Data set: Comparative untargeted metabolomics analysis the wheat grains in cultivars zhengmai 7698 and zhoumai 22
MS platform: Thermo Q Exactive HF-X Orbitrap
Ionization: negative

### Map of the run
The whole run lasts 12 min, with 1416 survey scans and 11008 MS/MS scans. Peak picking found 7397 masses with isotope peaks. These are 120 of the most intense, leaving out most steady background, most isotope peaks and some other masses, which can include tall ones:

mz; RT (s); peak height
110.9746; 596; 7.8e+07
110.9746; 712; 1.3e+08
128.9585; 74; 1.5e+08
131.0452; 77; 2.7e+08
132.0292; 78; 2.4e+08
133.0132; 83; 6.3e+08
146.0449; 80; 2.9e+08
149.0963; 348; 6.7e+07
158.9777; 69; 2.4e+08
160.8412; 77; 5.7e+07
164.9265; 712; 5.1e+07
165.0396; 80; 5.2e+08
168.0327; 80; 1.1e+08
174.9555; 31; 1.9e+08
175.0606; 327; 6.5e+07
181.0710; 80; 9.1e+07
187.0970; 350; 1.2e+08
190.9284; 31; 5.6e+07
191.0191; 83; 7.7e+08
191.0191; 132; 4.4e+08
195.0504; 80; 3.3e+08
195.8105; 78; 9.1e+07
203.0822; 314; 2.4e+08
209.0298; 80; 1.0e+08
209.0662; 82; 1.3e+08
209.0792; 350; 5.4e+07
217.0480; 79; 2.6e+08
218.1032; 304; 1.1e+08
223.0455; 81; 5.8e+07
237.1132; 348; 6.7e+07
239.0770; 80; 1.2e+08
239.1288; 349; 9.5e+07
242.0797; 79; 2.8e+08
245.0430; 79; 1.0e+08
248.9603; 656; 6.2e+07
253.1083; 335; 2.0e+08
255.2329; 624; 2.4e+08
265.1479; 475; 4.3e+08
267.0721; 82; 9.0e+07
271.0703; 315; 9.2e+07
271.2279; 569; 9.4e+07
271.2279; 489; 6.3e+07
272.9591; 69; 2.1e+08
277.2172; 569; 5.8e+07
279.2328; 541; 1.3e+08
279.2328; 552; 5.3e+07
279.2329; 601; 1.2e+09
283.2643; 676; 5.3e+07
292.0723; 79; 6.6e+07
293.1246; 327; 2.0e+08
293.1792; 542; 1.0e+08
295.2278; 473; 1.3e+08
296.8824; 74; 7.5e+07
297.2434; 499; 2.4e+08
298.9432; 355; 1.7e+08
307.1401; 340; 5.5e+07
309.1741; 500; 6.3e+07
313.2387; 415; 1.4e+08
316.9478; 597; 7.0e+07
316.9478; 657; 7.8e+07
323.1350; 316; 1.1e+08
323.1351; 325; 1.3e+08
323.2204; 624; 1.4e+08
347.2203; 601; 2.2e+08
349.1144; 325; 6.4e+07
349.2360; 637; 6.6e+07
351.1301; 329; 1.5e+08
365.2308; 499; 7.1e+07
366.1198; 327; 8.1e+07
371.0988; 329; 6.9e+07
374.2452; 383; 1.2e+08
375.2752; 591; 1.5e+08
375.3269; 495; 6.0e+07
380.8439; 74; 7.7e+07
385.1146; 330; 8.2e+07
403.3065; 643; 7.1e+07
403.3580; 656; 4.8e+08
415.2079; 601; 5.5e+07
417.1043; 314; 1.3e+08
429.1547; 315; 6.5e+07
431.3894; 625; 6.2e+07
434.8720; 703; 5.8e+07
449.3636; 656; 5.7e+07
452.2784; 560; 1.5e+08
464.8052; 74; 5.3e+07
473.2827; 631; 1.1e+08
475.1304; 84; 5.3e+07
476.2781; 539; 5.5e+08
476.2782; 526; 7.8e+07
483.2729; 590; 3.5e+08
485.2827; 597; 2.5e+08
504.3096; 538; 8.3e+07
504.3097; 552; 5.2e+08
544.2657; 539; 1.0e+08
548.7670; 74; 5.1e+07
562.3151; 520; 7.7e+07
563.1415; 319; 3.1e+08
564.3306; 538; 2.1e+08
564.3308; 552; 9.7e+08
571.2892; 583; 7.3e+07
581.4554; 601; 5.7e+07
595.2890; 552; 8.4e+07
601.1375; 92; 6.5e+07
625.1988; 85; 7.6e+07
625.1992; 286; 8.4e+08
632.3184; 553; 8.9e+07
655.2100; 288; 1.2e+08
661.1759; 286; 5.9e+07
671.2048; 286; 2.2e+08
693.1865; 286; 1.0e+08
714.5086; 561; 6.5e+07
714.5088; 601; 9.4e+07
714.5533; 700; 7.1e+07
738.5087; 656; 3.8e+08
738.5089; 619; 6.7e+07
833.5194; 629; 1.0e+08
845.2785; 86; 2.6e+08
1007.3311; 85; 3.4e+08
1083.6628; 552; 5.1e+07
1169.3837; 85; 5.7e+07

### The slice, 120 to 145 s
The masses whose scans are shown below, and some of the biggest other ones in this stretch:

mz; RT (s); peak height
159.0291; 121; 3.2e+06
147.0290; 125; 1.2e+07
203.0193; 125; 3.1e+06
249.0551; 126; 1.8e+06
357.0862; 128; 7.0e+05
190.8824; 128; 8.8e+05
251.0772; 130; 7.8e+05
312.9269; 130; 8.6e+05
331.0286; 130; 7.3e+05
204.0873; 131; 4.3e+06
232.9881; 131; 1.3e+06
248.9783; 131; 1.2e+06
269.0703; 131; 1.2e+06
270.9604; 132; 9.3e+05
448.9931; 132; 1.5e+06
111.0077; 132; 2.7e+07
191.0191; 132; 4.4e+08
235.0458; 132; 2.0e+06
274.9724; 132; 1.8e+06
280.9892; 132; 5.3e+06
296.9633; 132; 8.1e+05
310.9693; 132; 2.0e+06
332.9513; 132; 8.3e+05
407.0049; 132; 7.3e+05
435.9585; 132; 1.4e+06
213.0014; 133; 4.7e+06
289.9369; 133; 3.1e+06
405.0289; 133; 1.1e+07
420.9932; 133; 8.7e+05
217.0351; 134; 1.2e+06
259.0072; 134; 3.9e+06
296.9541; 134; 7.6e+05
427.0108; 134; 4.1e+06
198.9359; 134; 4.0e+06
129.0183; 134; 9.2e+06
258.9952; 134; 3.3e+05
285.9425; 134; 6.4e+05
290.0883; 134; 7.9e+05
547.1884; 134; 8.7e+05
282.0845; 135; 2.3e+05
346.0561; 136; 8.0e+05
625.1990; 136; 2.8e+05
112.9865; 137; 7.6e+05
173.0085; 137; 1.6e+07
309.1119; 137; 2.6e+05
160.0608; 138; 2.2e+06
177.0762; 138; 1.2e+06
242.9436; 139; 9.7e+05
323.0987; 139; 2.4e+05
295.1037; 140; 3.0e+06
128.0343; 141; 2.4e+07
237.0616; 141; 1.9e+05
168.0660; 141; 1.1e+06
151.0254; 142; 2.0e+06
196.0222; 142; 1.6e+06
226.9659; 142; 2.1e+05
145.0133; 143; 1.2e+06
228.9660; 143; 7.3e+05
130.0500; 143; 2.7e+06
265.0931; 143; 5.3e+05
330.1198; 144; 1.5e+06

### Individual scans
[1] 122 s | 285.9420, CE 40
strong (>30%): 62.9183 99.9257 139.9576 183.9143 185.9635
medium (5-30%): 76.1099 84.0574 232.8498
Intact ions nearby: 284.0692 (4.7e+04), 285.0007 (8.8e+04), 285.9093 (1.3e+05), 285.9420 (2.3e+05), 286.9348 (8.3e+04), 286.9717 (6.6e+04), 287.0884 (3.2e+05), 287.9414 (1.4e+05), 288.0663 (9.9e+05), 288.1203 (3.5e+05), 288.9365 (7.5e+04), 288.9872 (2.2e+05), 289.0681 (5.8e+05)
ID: Likely inorganic or metal-containing ion.

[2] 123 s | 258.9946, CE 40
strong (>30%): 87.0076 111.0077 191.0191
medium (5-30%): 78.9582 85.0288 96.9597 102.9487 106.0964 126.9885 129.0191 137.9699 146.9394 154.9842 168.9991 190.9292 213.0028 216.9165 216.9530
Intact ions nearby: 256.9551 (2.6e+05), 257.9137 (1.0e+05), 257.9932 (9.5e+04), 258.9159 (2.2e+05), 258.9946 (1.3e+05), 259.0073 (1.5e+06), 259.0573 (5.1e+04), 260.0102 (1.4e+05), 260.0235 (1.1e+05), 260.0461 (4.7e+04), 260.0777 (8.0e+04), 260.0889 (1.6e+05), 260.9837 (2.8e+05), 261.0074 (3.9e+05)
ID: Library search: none. Formula: undetermined. The spectrum may be mixed.

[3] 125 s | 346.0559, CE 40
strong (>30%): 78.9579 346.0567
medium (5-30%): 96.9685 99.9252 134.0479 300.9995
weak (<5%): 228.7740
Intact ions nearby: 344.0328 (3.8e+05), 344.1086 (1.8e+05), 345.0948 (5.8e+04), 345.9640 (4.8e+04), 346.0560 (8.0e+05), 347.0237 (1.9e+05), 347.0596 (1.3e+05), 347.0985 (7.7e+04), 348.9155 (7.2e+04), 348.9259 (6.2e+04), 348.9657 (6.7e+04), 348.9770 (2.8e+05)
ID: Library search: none. Formula: undetermined.

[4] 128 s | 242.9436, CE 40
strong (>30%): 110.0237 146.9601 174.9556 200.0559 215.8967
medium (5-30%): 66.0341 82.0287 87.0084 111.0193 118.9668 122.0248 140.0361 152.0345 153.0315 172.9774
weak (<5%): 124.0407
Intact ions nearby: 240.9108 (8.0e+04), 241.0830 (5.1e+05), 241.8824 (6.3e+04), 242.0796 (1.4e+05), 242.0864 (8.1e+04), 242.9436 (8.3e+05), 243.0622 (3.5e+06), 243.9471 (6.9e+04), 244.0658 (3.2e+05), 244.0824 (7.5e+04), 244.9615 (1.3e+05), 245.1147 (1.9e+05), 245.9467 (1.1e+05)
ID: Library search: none. Formula: undetermined. The spectrum may be mixed.

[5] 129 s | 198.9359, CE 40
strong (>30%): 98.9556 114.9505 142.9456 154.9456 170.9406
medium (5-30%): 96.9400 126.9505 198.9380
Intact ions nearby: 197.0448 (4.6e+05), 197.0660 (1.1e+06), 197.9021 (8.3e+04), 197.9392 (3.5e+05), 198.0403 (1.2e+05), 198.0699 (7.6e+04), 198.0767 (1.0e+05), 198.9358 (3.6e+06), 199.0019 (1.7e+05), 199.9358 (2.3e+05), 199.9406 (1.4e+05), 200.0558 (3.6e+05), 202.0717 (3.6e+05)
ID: Likely inorganic or metal-containing ion.

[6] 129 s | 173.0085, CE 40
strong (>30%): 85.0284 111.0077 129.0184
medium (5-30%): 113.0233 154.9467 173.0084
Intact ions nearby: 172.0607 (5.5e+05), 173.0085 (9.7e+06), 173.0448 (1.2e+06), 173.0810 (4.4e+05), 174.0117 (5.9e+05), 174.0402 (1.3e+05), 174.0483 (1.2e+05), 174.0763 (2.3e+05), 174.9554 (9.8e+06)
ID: Likely Aconitic acid, O=C(O)C=C(CC(=O)O)C(=O)O (C6H6O6, [M-H]-).
Assigned peaks: m/z 85.0284 C4H5O2- loss of C2O4; m/z 111.0077 C5H3O3- loss of CH2O3; m/z 129.0184 C5H5O4- loss of CO2; m/z 173.0084 precursor
Candidates for C6H6O6 [M-H]-, with the chance of each: Aconitic acid, O=C(O)C=C(CC(=O)O)C(=O)O (0.87); other (0.13)

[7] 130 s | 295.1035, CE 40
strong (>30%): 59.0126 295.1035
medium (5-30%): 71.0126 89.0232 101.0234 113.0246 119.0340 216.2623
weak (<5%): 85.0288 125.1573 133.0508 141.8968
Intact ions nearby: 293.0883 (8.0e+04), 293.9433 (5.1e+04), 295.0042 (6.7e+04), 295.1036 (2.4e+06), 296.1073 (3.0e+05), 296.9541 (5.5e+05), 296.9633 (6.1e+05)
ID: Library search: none. Formula: undetermined.

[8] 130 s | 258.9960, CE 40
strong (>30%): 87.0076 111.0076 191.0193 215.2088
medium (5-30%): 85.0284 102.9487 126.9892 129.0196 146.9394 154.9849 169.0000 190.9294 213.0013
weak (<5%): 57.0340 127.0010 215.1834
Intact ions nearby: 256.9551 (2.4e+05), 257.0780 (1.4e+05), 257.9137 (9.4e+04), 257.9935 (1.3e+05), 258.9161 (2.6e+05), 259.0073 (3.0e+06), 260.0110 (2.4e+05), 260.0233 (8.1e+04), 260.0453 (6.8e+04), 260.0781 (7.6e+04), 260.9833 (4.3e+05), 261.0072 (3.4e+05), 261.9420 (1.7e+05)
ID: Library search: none. Tentative formulas, best first: C7H7N4O3S2-, score 0.17. The spectrum may be mixed.

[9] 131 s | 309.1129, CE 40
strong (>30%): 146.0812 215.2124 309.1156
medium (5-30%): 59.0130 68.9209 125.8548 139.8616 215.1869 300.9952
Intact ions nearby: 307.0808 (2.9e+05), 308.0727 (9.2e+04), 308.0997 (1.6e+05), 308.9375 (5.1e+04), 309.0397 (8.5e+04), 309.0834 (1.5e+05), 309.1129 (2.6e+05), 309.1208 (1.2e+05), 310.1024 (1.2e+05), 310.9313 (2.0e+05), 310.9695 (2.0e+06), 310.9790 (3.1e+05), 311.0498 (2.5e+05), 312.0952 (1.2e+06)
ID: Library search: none. Formula: undetermined. The spectrum may be mixed.

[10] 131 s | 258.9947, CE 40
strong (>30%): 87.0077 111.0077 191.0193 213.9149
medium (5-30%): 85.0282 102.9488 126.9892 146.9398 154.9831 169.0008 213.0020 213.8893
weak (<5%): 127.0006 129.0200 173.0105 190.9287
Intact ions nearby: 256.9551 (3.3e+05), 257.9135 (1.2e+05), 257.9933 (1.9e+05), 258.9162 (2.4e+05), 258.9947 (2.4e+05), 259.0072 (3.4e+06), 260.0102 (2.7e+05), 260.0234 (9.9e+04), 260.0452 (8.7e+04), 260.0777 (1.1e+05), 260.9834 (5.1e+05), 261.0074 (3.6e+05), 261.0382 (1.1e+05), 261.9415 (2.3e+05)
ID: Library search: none. Formula: undetermined. The spectrum may be mixed.

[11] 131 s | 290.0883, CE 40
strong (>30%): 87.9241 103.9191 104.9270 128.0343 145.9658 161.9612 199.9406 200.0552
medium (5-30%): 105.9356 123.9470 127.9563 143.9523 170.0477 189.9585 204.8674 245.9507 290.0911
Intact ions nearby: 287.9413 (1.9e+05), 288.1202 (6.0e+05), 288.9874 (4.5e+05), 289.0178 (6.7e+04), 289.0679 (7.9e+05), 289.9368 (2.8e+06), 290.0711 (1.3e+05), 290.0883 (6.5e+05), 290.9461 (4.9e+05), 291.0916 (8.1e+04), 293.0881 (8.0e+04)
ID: Tentative composition C11H16NO8-. Some main peaks are unassigned, so the spectrum may be mixed. The spectrum may be mixed.

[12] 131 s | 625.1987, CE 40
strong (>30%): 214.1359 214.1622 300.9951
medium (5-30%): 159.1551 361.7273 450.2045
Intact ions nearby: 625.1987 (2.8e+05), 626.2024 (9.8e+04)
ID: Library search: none. Tentative formulas, best first: C36H31F2N2O4S-, score 0.46.

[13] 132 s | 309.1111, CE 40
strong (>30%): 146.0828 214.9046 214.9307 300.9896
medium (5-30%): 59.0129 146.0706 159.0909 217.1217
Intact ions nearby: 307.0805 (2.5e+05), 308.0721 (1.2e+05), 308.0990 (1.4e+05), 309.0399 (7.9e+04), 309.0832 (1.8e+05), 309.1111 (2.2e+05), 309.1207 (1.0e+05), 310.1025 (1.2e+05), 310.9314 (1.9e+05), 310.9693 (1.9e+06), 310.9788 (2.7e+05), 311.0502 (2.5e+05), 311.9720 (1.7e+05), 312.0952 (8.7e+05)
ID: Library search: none. Formula: undetermined. The spectrum may be mixed.

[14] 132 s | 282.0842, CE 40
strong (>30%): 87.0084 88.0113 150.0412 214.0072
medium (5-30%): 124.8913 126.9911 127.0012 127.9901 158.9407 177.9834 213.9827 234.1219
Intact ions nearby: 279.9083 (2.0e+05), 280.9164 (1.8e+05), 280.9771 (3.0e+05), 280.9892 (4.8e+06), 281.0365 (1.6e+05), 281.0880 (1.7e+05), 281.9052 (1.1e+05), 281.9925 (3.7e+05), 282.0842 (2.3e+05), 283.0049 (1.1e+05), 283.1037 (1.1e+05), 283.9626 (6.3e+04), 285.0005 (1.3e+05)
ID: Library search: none. Formula: undetermined. Neutral losses: C5H8O4 to 150.0412. The spectrum may be mixed.

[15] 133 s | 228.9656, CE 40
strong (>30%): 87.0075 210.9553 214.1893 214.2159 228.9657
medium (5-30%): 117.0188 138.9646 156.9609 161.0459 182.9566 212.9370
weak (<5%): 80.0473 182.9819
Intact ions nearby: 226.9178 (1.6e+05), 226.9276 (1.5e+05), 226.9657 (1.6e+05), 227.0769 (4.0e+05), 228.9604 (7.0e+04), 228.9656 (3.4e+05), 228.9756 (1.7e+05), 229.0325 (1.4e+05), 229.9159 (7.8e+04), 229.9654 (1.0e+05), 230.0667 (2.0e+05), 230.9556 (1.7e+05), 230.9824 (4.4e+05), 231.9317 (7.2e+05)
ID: Likely inorganic or metal-containing ion. The spectrum may be mixed.

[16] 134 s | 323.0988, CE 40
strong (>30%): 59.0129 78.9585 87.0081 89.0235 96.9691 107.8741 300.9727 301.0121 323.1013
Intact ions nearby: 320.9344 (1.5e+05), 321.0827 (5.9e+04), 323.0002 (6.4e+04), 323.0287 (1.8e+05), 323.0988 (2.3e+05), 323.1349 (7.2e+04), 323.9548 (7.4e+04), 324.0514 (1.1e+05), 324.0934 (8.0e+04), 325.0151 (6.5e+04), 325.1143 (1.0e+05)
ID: Tentative composition C12H19O10-. A better scan would help confirm this. Some main peaks are unassigned, so the spectrum may be mixed. The spectrum may be mixed.

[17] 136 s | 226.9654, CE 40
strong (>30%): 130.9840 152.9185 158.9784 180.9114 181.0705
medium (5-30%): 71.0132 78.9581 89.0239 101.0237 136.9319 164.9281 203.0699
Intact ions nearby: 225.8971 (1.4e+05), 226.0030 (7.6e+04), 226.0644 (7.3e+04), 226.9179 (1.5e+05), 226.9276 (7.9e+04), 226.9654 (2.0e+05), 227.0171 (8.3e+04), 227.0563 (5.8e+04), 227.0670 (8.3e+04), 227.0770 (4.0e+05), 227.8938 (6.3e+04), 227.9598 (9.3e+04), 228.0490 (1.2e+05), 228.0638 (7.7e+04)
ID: Likely inorganic or metal-containing ion. The spectrum may be mixed.

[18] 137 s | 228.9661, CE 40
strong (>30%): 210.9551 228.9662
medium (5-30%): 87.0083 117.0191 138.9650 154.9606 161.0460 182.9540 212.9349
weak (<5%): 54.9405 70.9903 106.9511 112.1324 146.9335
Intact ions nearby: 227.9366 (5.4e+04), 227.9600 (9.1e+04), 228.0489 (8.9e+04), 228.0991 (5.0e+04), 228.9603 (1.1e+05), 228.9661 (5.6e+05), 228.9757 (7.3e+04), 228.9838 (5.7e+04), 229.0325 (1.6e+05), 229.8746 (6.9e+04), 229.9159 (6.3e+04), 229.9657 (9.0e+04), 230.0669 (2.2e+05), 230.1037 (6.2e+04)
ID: Likely inorganic or metal-containing ion.

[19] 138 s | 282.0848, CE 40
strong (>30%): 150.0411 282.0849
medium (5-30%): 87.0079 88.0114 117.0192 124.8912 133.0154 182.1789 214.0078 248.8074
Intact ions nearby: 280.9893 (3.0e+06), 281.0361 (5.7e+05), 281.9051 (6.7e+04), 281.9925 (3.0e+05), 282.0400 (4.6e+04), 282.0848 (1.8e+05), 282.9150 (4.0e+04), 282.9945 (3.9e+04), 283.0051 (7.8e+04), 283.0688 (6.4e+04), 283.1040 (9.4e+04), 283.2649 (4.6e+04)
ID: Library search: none. Formula: undetermined. Neutral losses: C5H8O4 to 150.0411. The spectrum may be mixed.

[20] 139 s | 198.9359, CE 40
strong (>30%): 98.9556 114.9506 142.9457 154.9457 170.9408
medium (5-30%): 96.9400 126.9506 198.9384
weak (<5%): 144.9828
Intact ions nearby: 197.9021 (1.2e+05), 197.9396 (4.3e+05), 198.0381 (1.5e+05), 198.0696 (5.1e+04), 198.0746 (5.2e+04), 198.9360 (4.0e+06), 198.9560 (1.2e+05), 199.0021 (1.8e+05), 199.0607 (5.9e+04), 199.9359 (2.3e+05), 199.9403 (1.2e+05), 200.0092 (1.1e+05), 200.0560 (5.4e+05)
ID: Likely inorganic or metal-containing ion.

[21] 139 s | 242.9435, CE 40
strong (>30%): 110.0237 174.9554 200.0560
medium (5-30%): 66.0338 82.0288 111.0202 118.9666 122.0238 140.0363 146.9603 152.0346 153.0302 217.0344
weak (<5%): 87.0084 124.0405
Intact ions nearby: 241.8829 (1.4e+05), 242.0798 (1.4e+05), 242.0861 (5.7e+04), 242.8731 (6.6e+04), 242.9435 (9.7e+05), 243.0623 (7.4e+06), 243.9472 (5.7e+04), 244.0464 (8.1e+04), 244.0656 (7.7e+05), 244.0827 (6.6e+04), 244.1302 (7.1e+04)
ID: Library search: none. Formula: undetermined. The spectrum may be mixed.

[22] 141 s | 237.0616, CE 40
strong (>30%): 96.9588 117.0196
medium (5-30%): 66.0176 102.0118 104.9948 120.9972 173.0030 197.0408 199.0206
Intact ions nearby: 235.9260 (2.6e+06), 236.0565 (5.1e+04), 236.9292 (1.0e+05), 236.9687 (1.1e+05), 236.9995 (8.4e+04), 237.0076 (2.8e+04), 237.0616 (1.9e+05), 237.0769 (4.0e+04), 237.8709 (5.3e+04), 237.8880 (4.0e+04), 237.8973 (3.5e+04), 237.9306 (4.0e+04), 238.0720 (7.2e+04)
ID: Tentative composition C8H13O8-. Some main peaks are unassigned, so the spectrum may be mixed. The spectrum may be mixed.

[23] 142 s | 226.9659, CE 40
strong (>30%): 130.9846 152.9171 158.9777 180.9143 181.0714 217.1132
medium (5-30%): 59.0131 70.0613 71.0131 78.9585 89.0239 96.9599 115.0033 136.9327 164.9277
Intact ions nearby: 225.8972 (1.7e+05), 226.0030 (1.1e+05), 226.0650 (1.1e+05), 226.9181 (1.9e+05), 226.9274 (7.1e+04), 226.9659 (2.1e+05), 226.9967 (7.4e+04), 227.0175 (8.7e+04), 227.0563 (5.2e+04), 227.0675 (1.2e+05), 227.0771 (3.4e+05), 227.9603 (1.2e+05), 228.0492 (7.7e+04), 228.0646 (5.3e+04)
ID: Likely inorganic or metal-containing ion. The spectrum may be mixed.

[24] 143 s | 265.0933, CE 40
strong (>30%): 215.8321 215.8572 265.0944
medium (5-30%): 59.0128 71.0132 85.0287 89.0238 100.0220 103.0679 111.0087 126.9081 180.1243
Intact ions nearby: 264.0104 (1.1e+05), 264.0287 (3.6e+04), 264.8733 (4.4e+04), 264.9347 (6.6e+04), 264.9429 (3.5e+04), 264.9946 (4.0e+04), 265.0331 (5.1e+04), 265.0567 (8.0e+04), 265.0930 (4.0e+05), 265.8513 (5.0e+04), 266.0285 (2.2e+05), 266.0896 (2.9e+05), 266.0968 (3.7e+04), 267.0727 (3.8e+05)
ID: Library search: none. Formula: undetermined. Neutral losses: C6H12O6 to 85.0287.

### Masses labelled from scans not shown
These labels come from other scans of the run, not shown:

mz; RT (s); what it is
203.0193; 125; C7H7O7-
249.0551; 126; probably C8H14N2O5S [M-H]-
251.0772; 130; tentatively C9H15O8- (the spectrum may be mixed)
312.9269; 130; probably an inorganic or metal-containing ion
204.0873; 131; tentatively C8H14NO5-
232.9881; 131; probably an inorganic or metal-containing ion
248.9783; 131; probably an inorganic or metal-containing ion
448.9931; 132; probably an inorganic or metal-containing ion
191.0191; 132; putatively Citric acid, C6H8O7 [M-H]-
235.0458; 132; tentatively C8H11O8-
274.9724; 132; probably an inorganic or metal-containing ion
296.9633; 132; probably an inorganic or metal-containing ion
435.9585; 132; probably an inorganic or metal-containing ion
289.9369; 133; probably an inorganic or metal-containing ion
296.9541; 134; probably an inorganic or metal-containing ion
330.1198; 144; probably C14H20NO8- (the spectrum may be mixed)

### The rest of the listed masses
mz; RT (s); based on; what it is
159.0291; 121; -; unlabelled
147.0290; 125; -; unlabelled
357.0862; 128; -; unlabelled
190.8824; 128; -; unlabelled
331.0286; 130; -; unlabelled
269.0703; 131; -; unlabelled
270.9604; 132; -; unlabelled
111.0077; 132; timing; probably an in-source fragment of the molecule that gives 173.0085 (likely Aconitic acid)
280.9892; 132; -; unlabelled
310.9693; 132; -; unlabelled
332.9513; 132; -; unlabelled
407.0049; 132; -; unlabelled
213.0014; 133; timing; probably [M+Na-2H]- of the molecule that gives 191.0191 (putatively Citric acid)
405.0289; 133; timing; probably [2M+Na-2H]- of the molecule that gives 191.0191 (putatively Citric acid)
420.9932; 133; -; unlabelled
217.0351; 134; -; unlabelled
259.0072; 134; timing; probably [M-H+HCOONa]- of the molecule that gives 191.0191 (putatively Citric acid)
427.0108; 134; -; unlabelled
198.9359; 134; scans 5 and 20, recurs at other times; probably an inorganic or metal-containing ion (perhaps background, or a peak's tail)
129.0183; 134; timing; probably an in-source fragment of the molecule that gives 173.0085 (likely Aconitic acid)
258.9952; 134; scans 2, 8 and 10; unlabelled
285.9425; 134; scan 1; probably an inorganic or metal-containing ion
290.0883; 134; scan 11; tentatively C11H16NO8- (the spectrum may be mixed)
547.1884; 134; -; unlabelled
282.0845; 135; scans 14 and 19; unlabelled
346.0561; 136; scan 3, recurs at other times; unlabelled (perhaps background, or a peak's tail)
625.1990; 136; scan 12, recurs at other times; unlabelled (perhaps background, or a peak's tail)
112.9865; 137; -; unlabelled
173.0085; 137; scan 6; likely Aconitic acid, C6H6O6 [M-H]-
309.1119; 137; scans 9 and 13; unlabelled
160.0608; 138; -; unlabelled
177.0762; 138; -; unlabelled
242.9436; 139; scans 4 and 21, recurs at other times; unlabelled (perhaps background, or a peak's tail)
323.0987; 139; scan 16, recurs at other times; tentatively C12H19O10- (the spectrum may be mixed) (perhaps background, or a peak's tail)
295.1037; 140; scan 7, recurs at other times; unlabelled (perhaps background, or a peak's tail)
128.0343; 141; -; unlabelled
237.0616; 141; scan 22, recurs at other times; tentatively C8H13O8- (the spectrum may be mixed) (perhaps background, or a peak's tail)
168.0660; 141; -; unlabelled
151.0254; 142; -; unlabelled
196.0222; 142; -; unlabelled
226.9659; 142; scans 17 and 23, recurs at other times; probably an inorganic or metal-containing ion (perhaps background, or a peak's tail)
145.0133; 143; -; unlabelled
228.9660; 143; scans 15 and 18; probably an inorganic or metal-containing ion
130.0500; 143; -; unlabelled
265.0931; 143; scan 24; unlabelled

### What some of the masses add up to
- At 132 s, 4 masses probably come from one molecule, putatively Citric acid (C6H8O7): 191.0191 [M-H]-, 213.0014 [M+Na-2H]-, 259.0072 [M-H+HCOONa]- and 405.0289 [2M+Na-2H]-.
- At 137 s, 3 masses probably come from one molecule, likely Aconitic acid (C6H6O6): 173.0085 [M-H]-, 111.0077 fragment and 129.0183 fragment.